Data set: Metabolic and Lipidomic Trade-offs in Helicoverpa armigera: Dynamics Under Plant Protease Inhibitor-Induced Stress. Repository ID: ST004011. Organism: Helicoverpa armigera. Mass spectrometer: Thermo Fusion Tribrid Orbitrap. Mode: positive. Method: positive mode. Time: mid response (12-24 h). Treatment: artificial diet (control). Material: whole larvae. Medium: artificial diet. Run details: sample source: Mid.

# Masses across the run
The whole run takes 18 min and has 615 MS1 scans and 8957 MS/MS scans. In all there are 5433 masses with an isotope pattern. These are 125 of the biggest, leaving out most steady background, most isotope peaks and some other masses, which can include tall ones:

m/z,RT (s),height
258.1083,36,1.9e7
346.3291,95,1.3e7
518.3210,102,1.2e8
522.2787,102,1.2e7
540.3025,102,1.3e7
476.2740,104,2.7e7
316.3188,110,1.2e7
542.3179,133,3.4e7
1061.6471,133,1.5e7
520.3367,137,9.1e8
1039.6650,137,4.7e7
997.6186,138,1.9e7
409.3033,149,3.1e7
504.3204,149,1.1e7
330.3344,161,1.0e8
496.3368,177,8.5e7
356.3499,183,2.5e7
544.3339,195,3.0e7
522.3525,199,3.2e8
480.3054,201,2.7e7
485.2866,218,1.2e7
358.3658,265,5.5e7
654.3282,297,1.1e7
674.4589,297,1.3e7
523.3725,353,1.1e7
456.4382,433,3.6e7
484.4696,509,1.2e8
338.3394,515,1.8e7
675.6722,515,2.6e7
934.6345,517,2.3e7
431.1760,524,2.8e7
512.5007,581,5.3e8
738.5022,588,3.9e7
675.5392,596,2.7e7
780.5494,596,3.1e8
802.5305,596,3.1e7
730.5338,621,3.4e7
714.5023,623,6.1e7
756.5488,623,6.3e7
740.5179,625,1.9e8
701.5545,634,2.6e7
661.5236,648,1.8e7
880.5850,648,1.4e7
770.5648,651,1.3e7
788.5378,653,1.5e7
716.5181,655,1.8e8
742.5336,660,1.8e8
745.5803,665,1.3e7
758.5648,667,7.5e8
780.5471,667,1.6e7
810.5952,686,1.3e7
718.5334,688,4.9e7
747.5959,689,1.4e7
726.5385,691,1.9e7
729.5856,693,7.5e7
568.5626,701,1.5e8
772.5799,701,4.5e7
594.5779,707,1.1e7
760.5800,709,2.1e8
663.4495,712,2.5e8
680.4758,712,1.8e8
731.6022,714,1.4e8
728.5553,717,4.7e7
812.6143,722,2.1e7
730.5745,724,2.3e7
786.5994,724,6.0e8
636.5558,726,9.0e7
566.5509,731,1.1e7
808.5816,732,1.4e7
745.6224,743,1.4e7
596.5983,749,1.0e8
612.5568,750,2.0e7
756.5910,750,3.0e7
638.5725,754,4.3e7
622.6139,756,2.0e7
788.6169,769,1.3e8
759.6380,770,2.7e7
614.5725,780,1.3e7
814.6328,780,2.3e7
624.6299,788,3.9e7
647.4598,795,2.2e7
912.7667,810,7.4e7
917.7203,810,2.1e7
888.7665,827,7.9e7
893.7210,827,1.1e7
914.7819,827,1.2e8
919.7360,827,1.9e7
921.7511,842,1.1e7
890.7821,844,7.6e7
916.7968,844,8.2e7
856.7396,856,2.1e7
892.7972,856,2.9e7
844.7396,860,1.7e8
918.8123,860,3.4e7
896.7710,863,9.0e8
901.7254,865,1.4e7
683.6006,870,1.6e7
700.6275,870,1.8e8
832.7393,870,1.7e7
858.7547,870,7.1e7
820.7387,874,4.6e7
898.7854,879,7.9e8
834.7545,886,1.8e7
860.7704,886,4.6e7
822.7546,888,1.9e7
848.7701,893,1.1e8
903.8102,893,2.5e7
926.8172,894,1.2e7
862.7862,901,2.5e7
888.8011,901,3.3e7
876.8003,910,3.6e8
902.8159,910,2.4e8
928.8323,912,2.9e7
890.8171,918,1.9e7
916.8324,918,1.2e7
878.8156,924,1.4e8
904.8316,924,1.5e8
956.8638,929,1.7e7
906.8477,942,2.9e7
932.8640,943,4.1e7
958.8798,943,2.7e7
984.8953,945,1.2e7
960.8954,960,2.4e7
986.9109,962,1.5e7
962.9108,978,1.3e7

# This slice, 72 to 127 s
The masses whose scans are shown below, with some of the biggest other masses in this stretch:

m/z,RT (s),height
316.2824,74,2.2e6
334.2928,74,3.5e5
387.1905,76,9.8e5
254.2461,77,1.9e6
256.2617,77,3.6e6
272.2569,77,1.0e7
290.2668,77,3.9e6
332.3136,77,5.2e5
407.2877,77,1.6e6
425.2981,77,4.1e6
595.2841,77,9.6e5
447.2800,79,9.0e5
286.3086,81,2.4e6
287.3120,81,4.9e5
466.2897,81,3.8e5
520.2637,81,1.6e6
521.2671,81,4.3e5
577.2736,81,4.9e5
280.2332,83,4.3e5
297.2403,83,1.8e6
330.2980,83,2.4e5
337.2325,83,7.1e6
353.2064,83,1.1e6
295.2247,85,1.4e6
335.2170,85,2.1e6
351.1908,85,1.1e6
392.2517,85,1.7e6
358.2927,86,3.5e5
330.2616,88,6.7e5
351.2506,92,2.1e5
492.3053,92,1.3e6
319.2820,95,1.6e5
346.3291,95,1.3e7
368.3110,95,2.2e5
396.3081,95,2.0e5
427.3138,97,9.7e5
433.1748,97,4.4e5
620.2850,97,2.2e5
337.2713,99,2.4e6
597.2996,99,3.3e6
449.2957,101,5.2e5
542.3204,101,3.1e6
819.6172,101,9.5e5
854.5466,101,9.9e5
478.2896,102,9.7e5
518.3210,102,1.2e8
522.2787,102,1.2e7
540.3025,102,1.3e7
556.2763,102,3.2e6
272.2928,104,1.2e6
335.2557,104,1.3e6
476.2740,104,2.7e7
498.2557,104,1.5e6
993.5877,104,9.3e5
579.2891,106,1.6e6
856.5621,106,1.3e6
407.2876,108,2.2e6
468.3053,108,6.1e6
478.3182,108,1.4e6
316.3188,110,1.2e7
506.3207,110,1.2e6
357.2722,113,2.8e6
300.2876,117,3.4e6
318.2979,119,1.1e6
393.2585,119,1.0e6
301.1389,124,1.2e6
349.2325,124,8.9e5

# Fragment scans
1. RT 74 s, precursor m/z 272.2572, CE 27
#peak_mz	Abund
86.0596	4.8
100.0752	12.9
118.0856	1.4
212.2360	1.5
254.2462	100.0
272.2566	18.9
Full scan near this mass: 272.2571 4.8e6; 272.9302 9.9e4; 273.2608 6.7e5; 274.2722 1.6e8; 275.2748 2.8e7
The ion is C16H34NO2+. May be an in-source fragment. (p = 1.00).
Fragment ions: 272.2566 = C16H34NO2+ precursor; 254.2462 = C16H32NO+; 100.0752 = C5H10NO+; 86.0596 = C4H8NO+

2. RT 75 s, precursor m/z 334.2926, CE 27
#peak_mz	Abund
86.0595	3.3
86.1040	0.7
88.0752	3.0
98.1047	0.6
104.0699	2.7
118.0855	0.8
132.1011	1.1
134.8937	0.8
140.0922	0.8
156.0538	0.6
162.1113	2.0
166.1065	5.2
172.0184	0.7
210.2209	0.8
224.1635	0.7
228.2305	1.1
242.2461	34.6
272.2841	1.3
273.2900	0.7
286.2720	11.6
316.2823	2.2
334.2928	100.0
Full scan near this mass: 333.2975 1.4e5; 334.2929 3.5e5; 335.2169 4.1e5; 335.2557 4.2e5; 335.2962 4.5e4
Likely formula C18H39NO4 ([M+H]+, ion C18H40NO4+). (p = 0.92). Likely class: Organonitrogen compounds.
Fragment ions: 334.2928 = C18H40NO4+ precursor; 316.2823 = C18H38NO3+; 286.2720 = C17H36NO2+; 242.2461 = C15H32NO+; 166.1065 = C6H16NO4+; 162.1113 = C7H16NO3+; 104.0699 = C4H10NO2+; 88.0752 = C4H10NO+; 86.0595 = C4H8NO+
Possible structures for C18H39NO4 [M+H]+ (probability): CCCCCCCCCCCC[N+]([O-])(CCO)CCOCCO (in silico), p=0.12; 3-[2,3-dihydroxypropyl(dodecyl)amino]propane-1,2-diol, CCCCCCCCCCCCN(CC(O)CO)CC(O)CO, p=0.11; other, p=0.77

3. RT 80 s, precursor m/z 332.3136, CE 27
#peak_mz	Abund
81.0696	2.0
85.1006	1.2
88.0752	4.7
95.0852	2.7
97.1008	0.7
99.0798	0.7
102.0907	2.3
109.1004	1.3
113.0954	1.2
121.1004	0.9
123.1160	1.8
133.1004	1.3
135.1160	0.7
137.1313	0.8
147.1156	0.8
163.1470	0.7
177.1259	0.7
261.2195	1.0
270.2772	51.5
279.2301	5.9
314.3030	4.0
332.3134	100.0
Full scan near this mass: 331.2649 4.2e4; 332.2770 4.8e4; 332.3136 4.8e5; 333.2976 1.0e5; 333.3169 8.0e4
The ion is C19H42NO3+. (p = 0.97).
Fragment ions: 332.3134 = C19H42NO3+ precursor; 314.3030 = C19H40NO2+; 270.2772 = C17H36NO+; 95.0852 = C7H11+

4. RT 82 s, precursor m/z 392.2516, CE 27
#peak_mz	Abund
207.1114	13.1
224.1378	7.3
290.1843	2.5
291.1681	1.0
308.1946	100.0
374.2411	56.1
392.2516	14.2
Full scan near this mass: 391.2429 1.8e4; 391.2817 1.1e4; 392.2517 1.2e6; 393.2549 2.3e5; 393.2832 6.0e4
Likely formula C21H33N3O4 ([M+H]+, ion C21H34N3O4+). (p = 0.99).
Fragment ions: 392.2516 = C21H34N3O4+ precursor; 374.2411 = C21H32N3O3+; 308.1946 = C16H26N3O3+; 224.1378 = C11H18N3O2+; 207.1114 = C11H15N2O2+
Possible structures for C21H33N3O4 [M+H]+ (probability): CC(C)(C)C(=O)Nc1cc(NC(=O)C(C)(C)C)c(O)c(NC(=O)C(C)(C)C)c1 (in silico), p=0.04; CC(C)CC(=O)Nc1cc(NC(=O)CC(C)C)c(O)c(NC(=O)CC(C)C)c1 (in silico), p=0.04; CCCCC(=O)Nc1cc(NC(=O)CCCC)c(O)c(NC(=O)CCCC)c1 (in silico), p=0.03; other, p=0.89

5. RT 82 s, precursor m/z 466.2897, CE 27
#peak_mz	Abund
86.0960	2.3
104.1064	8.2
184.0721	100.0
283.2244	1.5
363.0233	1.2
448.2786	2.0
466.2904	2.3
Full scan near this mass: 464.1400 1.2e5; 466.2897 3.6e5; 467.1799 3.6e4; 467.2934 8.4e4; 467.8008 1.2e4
Lipid: LPC 14:1 (C22H44NO7P, [M+H]+). The chain is known only by its carbons and double bonds.
Fragment ions: 466.2904 = C22H45NO7P+ precursor; 184.0721 = C5H15NO4P+; 104.1064 = C5H14NO+

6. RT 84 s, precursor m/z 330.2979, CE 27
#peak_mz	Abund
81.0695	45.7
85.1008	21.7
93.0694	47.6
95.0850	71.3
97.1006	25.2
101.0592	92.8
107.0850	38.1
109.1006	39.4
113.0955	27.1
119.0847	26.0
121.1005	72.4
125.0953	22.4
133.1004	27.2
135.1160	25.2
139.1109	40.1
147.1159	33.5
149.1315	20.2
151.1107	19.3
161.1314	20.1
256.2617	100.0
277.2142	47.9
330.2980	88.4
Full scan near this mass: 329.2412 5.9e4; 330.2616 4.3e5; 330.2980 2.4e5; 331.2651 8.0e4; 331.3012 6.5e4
Best ion formula, uncertain: C19H40NO3+. This spectrum alone may not be enough to confirm it. (p = 0.52) The spectrum may be mixed.
Fragment ions: 330.2980 = C19H40NO3+ precursor; 256.2617 = C16H34NO+; 161.1314 = C12H17+; 151.1107 = C10H15O+; 149.1315 = C11H17+; 147.1159 = C11H15+; 139.1109 = C9H15O+; 135.1160 = C10H15+; 133.1004 = C10H13+; 125.0953 = C8H13O+; 121.1005 = C9H13+; 119.0847 = C9H11+; 113.0955 = C7H13O+; 109.1006 = C8H13+; 107.0850 = C8H11+; 101.0592 = C5H9O2+; 97.1006 = C7H13+; 95.0850 = C7H11+; 93.0694 = C7H9+; 85.1008 = C6H13+; 81.0695 = C6H9+

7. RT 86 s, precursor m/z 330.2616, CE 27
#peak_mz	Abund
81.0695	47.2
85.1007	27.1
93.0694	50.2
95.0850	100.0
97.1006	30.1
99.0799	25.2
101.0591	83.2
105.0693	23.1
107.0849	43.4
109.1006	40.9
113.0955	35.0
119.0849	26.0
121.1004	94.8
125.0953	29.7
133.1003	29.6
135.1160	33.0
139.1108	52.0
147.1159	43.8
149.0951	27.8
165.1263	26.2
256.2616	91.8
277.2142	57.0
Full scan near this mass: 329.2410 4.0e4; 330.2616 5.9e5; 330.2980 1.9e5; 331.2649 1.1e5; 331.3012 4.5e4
The ion is C18H36NO4+. This ion alone may not settle the call. (p = 0.91).
Fragment ions: 277.2142 = C18H29O2+; 256.2616 = C16H34NO+; 165.1263 = C11H17O+; 149.0951 = C10H13O+; 147.1159 = C11H15+; 139.1108 = C9H15O+; 135.1160 = C10H15+; 133.1003 = C10H13+; 125.0953 = C8H13O+; 121.1004 = C9H13+; 119.0849 = C9H11+; 113.0955 = C7H13O+; 109.1006 = C8H13+; 107.0849 = C8H11+; 105.0693 = C8H9+; 101.0591 = C5H9O2+; 99.0799 = C6H11O+; 97.1006 = C7H13+; 95.0850 = C7H11+; 93.0694 = C7H9+; 85.1007 = C6H13+; 81.0695 = C6H9+

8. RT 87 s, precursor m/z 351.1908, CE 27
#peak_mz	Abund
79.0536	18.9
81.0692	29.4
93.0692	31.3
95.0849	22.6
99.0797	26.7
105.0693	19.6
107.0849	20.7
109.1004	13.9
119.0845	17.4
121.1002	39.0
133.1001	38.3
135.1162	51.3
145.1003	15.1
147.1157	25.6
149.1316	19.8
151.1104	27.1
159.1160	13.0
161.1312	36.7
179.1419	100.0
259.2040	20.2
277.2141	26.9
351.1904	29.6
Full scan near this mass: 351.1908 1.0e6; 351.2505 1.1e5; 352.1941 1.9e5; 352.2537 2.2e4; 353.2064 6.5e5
Elutes with scan 7, and the two masses fit one molecule, C18H32O4, as [M+NH4]+ there and [M+K]+ here. Without that clue: Candidate ion formulas, none certain: C18H27N2O5+ 0.26.

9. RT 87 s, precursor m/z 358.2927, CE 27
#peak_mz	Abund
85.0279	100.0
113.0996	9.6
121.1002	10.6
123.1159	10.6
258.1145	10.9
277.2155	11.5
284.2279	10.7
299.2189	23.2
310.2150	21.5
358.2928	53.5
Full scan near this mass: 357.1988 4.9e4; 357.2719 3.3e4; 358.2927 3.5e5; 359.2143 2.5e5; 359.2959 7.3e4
The ion is C20H40NO4+. (p = 0.99). Likely class: Fatty Acyls.
Fragment ions: 358.2928 = C20H40NO4+ precursor; 299.2189 = C17H31O4+; 277.2155 = C18H29O2+; 123.1159 = C9H15+; 121.1002 = C9H13+; 85.0279 = C4H5O2+

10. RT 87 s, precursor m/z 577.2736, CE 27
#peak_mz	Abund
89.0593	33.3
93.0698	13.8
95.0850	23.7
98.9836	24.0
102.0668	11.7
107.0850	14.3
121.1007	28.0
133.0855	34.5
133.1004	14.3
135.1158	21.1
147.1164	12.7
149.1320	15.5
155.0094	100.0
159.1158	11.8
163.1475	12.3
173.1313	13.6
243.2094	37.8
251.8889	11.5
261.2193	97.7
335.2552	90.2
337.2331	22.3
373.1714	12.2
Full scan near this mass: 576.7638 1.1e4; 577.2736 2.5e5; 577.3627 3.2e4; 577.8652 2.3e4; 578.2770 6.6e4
Best ion formula, uncertain: C27H46O11P+. (p = 0.78).
Fragment ions: 337.2331 = C20H33O4+; 335.2552 = C21H35O3+; 261.2193 = C18H29O+; 243.2094 = C18H27+; 173.1313 = C13H17+; 163.1475 = C12H19+; 159.1158 = C12H15+; 155.0094 = C3H8O5P+; 149.1320 = C11H17+; 147.1164 = C11H15+; 135.1158 = C10H15+; 133.1004 = C10H13+; 133.0855 = C6H13O3+; 121.1007 = C9H13+; 107.0850 = C8H11+; 98.9836 = H4O4P+; 95.0850 = C7H11+; 93.0698 = C7H9+; 89.0593 = C4H9O2+

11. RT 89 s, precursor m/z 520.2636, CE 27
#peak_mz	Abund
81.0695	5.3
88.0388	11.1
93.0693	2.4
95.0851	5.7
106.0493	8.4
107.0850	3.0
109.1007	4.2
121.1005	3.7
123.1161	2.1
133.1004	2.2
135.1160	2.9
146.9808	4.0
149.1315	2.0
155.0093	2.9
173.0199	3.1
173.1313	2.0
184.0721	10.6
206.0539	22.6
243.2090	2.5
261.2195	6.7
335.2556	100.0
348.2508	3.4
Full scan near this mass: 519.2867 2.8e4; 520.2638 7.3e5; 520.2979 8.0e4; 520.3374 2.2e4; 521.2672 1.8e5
A weak lead: LPS 18:3, C24H42NO9P, [M+H]+. This scan alone may not settle the call. (p = 0.52).
Fragment ions: 335.2556 = C21H35O3+; 261.2195 = C18H29O+; 184.0721 = C5H15NO4P+; 109.1007 = C8H13+; 106.0493 = C3H8NO3+; 95.0851 = C7H11+; 88.0388 = C3H6NO2+; 81.0695 = C6H9+

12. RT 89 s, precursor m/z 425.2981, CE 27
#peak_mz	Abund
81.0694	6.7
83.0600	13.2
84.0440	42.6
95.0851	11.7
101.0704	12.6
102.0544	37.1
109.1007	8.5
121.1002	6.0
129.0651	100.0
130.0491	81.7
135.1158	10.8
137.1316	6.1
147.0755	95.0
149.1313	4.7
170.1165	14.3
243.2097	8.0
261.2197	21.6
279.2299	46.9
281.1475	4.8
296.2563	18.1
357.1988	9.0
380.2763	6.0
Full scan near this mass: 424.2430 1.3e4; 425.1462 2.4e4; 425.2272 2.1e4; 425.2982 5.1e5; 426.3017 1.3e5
Precursor loses C5H7NO3 to 296.2563. Low-mass fragments fit 102.0544 C4H8NO2+, 101.0704 C4H9N2O+.

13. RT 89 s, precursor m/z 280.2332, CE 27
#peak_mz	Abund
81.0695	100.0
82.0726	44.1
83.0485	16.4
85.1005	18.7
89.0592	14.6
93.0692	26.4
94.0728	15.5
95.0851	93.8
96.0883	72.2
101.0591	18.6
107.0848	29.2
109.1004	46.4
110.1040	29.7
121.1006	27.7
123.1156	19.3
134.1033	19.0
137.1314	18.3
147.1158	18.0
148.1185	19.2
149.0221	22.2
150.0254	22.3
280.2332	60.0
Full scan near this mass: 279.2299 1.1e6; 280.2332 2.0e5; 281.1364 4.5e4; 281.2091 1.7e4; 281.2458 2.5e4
Best ion formula, uncertain: C18H31O2+. The selected precursor is its M+1 isotope peak. (p = 0.86)

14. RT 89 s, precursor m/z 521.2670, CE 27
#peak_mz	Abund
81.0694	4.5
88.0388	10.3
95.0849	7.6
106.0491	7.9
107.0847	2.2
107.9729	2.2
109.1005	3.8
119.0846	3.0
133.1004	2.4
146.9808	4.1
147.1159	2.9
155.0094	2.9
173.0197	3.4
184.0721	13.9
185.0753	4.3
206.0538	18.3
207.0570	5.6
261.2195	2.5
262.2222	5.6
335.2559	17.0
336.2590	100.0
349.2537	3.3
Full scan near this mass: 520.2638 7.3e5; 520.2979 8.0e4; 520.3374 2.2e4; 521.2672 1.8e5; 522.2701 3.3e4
Best ion formula, uncertain: C26H43NaO7P+. This ion alone may not settle the call. (p = 0.90).
Fragment ions: 146.9808 = C2H5NaO4P+; 95.0849 = C7H11+; 81.0694 = C6H9+

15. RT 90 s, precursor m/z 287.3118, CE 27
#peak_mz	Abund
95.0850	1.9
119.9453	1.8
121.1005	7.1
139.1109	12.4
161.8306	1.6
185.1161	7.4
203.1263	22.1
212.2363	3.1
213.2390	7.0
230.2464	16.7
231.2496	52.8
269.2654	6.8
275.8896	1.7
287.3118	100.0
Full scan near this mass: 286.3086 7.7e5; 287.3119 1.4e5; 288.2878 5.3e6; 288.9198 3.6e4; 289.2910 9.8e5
The ion is C18H40NO+. The selected precursor is its M+1 isotope peak.

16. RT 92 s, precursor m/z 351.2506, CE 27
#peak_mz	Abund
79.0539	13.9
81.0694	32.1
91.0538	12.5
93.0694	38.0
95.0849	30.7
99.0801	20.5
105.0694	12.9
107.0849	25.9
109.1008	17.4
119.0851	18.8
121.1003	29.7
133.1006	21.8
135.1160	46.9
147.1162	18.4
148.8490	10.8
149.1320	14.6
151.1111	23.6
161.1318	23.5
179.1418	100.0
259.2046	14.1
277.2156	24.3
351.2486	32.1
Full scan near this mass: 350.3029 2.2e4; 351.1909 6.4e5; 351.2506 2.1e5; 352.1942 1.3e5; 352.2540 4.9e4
The ion is C21H35O4+. (p = 1.00).
Fragment ions: 351.2486 = C21H35O4+ precursor; 277.2156 = C18H29O2+; 259.2046 = C18H27O+; 179.1418 = C12H19O+; 161.1318 = C12H17+; 151.1111 = C10H15O+; 149.1320 = C11H17+; 147.1162 = C11H15+; 135.1160 = C10H15+; 133.1006 = C10H13+; 121.1003 = C9H13+; 119.0851 = C9H11+; 109.1008 = C8H13+; 107.0849 = C8H11+; 105.0694 = C8H9+; 99.0801 = C6H11O+; 95.0849 = C7H11+; 93.0694 = C7H9+; 91.0538 = C7H7+; 81.0694 = C6H9+; 79.0539 = C6H7+

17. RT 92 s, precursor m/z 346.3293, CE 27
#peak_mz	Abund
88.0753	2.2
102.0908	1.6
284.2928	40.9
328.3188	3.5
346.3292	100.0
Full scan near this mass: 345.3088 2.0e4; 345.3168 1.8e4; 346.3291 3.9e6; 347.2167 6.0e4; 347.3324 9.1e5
Tentatively 2-[2-(2-hydroxyethoxy)ethyl-tetradecylamino]ethanol, CCCCCCCCCCCCCCN(CCO)CCOCCO or a related isomer (C20H43NO3, [M+H]+). (p = 0.65). Likely class: Organonitrogen compounds.
Fragment ions: 346.3292 = C20H44NO3+ precursor; 328.3188 = C20H42NO2+; 284.2928 = C18H38NO+; 88.0753 = C4H10NO+

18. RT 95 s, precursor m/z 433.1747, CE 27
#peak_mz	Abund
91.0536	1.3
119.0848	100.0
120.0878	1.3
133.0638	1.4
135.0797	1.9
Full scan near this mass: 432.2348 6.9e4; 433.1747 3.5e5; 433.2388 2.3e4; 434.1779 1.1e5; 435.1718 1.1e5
Candidate ion formulas, none certain: C25H25N2O5+ 0.12.

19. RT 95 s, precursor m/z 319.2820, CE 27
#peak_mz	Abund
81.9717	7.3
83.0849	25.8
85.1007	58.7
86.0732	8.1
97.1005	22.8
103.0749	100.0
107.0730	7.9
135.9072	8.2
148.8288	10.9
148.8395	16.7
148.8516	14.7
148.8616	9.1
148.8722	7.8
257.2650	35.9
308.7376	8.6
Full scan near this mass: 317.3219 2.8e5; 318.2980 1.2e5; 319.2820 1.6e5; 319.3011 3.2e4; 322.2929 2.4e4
Best ion formula, uncertain: C18H39O4+. (p = 0.66).
Fragment ions: 103.0749 = C5H11O2+; 97.1005 = C7H13+; 85.1007 = C6H13+; 83.0849 = C6H11+

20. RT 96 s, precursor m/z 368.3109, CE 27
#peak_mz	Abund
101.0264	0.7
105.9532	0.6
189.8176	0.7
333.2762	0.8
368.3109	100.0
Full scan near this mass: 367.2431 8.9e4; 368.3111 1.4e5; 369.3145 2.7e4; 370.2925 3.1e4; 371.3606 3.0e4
Comes out with scan 17, and together they fit one molecule, C20H43NO3, as [M+H]+ there and [M+Na]+ here. That would make the ion C20H43NNaO3+.

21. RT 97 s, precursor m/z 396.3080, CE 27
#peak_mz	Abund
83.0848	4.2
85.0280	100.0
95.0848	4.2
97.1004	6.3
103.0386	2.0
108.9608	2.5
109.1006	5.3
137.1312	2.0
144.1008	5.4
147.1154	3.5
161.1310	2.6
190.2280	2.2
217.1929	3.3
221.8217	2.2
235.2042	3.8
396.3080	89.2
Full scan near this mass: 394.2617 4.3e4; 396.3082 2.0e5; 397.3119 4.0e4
The ion is C23H42NO4+. (p = 1.00). Likely class: Fatty Acyls.
Fragment ions: 396.3080 = C23H42NO4+ precursor; 144.1008 = C7H14NO2+; 109.1006 = C8H13+; 97.1004 = C7H13+; 95.0848 = C7H11+; 85.0280 = C4H5O2+; 83.0848 = C6H11+

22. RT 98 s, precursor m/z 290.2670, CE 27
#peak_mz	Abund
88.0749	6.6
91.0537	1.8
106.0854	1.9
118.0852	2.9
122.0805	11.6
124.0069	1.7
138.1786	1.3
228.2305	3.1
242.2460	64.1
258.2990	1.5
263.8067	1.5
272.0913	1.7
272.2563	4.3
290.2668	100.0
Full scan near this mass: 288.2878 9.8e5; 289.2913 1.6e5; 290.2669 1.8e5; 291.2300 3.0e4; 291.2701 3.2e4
Likely formula C16H35NO3 ([M+H]+, ion C16H36NO3+). (p = 0.79). Likely class: Organonitrogen compounds.
Fragment ions: 290.2668 = C16H36NO3+ precursor; 272.2563 = C16H34NO2+; 242.2460 = C15H32NO+; 228.2305 = C14H30NO+; 122.0805 = C4H12NO3+; 118.0852 = C5H12NO2+; 88.0749 = C4H10NO+
Possible structures for C16H35NO3 [M+H]+ (probability): N,N-bis(2-hydroxyethyl)dodecan-1-amine oxide, CCCCCCCCCCCC[N+]([O-])(CCO)CCO, p=0.46; other, p=0.54

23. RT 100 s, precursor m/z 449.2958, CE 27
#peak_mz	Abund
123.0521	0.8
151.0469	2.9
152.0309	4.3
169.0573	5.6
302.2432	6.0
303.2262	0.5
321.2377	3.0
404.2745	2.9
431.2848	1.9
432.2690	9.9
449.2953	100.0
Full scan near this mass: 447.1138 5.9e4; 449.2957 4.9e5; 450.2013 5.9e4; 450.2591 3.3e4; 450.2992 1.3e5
Likely formula C23H42N2O5 ([M+Na]+, ion C23H42N2NaO5+). (p = 0.92).
Fragment ions: 449.2953 = C23H42N2NaO5+ precursor; 432.2690 = C23H39NNaO5+; 431.2848 = C23H40N2NaO4+; 404.2745 = C22H39NNaO4+; 169.0573 = C5H10N2NaO3+; 152.0309 = C5H7NNaO3+; 151.0469 = C5H8N2NaO2+; 123.0521 = C4H8N2NaO+
Possible structures for C23H42N2O5 [M+Na]+ (probability): CCCCCCCCCC(=O)CCCCCCCC(=O)NC(CCC(N)=O)C(=O)O (in silico), p=0.04; CCCCCCCC(=O)CCCCCCCCCC(=O)NC(CCC(N)=O)C(=O)O (in silico), p=0.03; CCCCCCCCC(=O)CCCCCCCCC(=O)NC(CCC(N)=O)C(=O)O (in silico), p=0.03; other, p=0.90

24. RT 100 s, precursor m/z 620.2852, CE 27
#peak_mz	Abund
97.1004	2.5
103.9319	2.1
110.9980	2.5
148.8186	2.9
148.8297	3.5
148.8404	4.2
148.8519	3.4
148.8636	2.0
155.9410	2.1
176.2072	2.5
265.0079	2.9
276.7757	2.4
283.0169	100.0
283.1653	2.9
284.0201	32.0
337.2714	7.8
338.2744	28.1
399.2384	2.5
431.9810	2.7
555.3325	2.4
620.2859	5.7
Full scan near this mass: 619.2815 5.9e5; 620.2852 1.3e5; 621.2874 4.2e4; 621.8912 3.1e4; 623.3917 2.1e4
Likely the lipid LPI 18:2 (C27H49O12P, [M+Na]+). The selected precursor is its M+1 isotope peak. (p = 0.83)

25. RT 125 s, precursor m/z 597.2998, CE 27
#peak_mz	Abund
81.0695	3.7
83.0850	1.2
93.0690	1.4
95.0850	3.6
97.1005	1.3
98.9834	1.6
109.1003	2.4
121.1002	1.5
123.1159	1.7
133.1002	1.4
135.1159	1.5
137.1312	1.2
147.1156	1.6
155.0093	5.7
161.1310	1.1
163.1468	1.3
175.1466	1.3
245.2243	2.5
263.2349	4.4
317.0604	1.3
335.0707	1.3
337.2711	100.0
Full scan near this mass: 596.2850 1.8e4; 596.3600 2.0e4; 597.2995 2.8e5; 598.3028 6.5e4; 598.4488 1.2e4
Likely the lipid LPI 18:2 (C27H49O12P, [M+H]+). (p = 0.73).
Fragment ions: 337.2711 = C21H37O3+; 263.2349 = C18H31O+; 155.0093 = C3H8O5P+

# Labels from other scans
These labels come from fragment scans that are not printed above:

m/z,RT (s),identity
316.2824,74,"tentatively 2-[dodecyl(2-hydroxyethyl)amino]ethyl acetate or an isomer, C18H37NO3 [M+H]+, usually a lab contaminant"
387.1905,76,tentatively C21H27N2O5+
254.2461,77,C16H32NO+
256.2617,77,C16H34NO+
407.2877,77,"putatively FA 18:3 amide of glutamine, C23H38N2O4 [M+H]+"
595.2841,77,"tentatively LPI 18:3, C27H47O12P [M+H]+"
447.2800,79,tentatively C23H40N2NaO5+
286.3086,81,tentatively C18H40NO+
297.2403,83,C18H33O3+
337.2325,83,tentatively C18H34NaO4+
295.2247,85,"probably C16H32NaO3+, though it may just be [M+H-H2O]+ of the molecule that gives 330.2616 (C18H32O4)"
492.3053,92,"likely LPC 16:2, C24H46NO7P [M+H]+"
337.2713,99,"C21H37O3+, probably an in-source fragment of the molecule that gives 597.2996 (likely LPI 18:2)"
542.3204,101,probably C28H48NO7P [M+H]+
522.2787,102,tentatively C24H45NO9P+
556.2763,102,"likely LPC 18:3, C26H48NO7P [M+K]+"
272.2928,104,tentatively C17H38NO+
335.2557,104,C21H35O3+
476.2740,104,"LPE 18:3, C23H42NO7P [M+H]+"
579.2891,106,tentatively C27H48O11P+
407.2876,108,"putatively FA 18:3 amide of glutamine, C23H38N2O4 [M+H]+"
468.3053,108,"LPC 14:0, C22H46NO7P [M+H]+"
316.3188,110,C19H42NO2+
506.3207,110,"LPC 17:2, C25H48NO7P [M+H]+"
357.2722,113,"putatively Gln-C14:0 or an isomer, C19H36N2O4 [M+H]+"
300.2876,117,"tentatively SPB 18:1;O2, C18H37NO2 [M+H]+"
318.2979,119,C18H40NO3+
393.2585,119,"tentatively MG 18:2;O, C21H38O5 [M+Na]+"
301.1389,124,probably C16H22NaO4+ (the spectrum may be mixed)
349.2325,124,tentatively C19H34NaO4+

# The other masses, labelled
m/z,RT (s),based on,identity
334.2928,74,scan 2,probably C18H39NO4 [M+H]+
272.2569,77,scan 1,C16H34NO2+
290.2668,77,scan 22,probably C16H35NO3 [M+H]+
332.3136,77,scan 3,C19H42NO3+
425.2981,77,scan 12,no label
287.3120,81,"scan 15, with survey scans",probably an isotope peak of 286.3086
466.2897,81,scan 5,"LPC 14:1, C22H44NO7P [M+H]+"
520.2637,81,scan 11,"tentatively LPS 18:3, C24H42NO9P [M+H]+"
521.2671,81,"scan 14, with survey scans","probably an isotope peak of 520.2637, and not the ion that its scan alone suggests"
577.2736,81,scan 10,tentatively C27H46O11P+
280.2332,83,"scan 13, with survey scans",probably an isotope peak of 279.2299
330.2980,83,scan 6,tentatively C19H40NO3+ (the spectrum may be mixed)
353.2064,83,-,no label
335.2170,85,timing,probably [M+Na]+ of the molecule that gives 330.2616 (C18H32O4)
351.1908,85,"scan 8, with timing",probably [M+K]+ of the molecule that gives 330.2616 (C18H32O4)
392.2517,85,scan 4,probably C21H33N3O4 [M+H]+
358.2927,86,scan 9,C20H40NO4+
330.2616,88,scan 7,"probably C18H36NO4+, which with 335.2170 and 351.1908 fits [M+NH4]+ of C18H32O4"
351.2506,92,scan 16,C21H35O4+
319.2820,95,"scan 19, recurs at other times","tentatively C18H39O4+ (perhaps background, or a peak's tail)"
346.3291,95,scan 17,"tentatively 2-[2-(2-hydroxyethoxy)ethyl-tetradecylamino]ethanol or an isomer, C20H43NO3 [M+H]+, usually a lab contaminant"
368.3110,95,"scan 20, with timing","probably [M+Na]+ of the molecule that gives 346.3291 (C20H43NO3), usually a lab contaminant"
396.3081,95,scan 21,C23H42NO4+
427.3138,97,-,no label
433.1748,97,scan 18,no label
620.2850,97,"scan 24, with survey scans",probably an isotope peak of 619.2815
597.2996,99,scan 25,"likely LPI 18:2, C27H49O12P [M+H]+"
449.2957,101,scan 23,probably C23H42N2O5 [M+Na]+
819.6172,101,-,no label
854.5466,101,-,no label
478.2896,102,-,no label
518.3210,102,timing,probably [M+H]+ of the molecule that gives 556.2763 (likely LPC 18:3)
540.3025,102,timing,probably [M+Na]+ of the molecule that gives 556.2763 (likely LPC 18:3)
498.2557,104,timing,probably [M+Na]+ of the molecule that gives 476.2740 (LPE 18:3)
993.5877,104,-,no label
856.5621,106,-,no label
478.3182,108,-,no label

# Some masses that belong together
- At 88 s, 3 masses probably come from one molecule, C18H32O4: 330.2616 [M+NH4]+, 335.2170 [M+Na]+ and 351.1908 [M+K]+.
- At 95 s, 2 masses probably come from one molecule, tentatively 2-[2-(2-hydroxyethoxy)ethyl-tetradecylamino]ethanol or an isomer (C20H43NO3), usually a lab contaminant: 346.3291 [M+H]+ and 368.3110 [M+Na]+.
- At 99 s, 2 masses probably come from one molecule, likely LPI 18:2 (C27H49O12P): 597.2996 [M+H]+ and 337.2713 fragment.
- At 102 s, 3 masses probably come from one molecule, likely LPC 18:3 (C26H48NO7P): 556.2763 [M+K]+, 518.3210 [M+H]+ and 540.3025 [M+Na]+.
- At 104 s, 2 masses probably come from one molecule, LPE 18:3 (C23H42NO7P): 476.2740 [M+H]+ and 498.2557 [M+Na]+.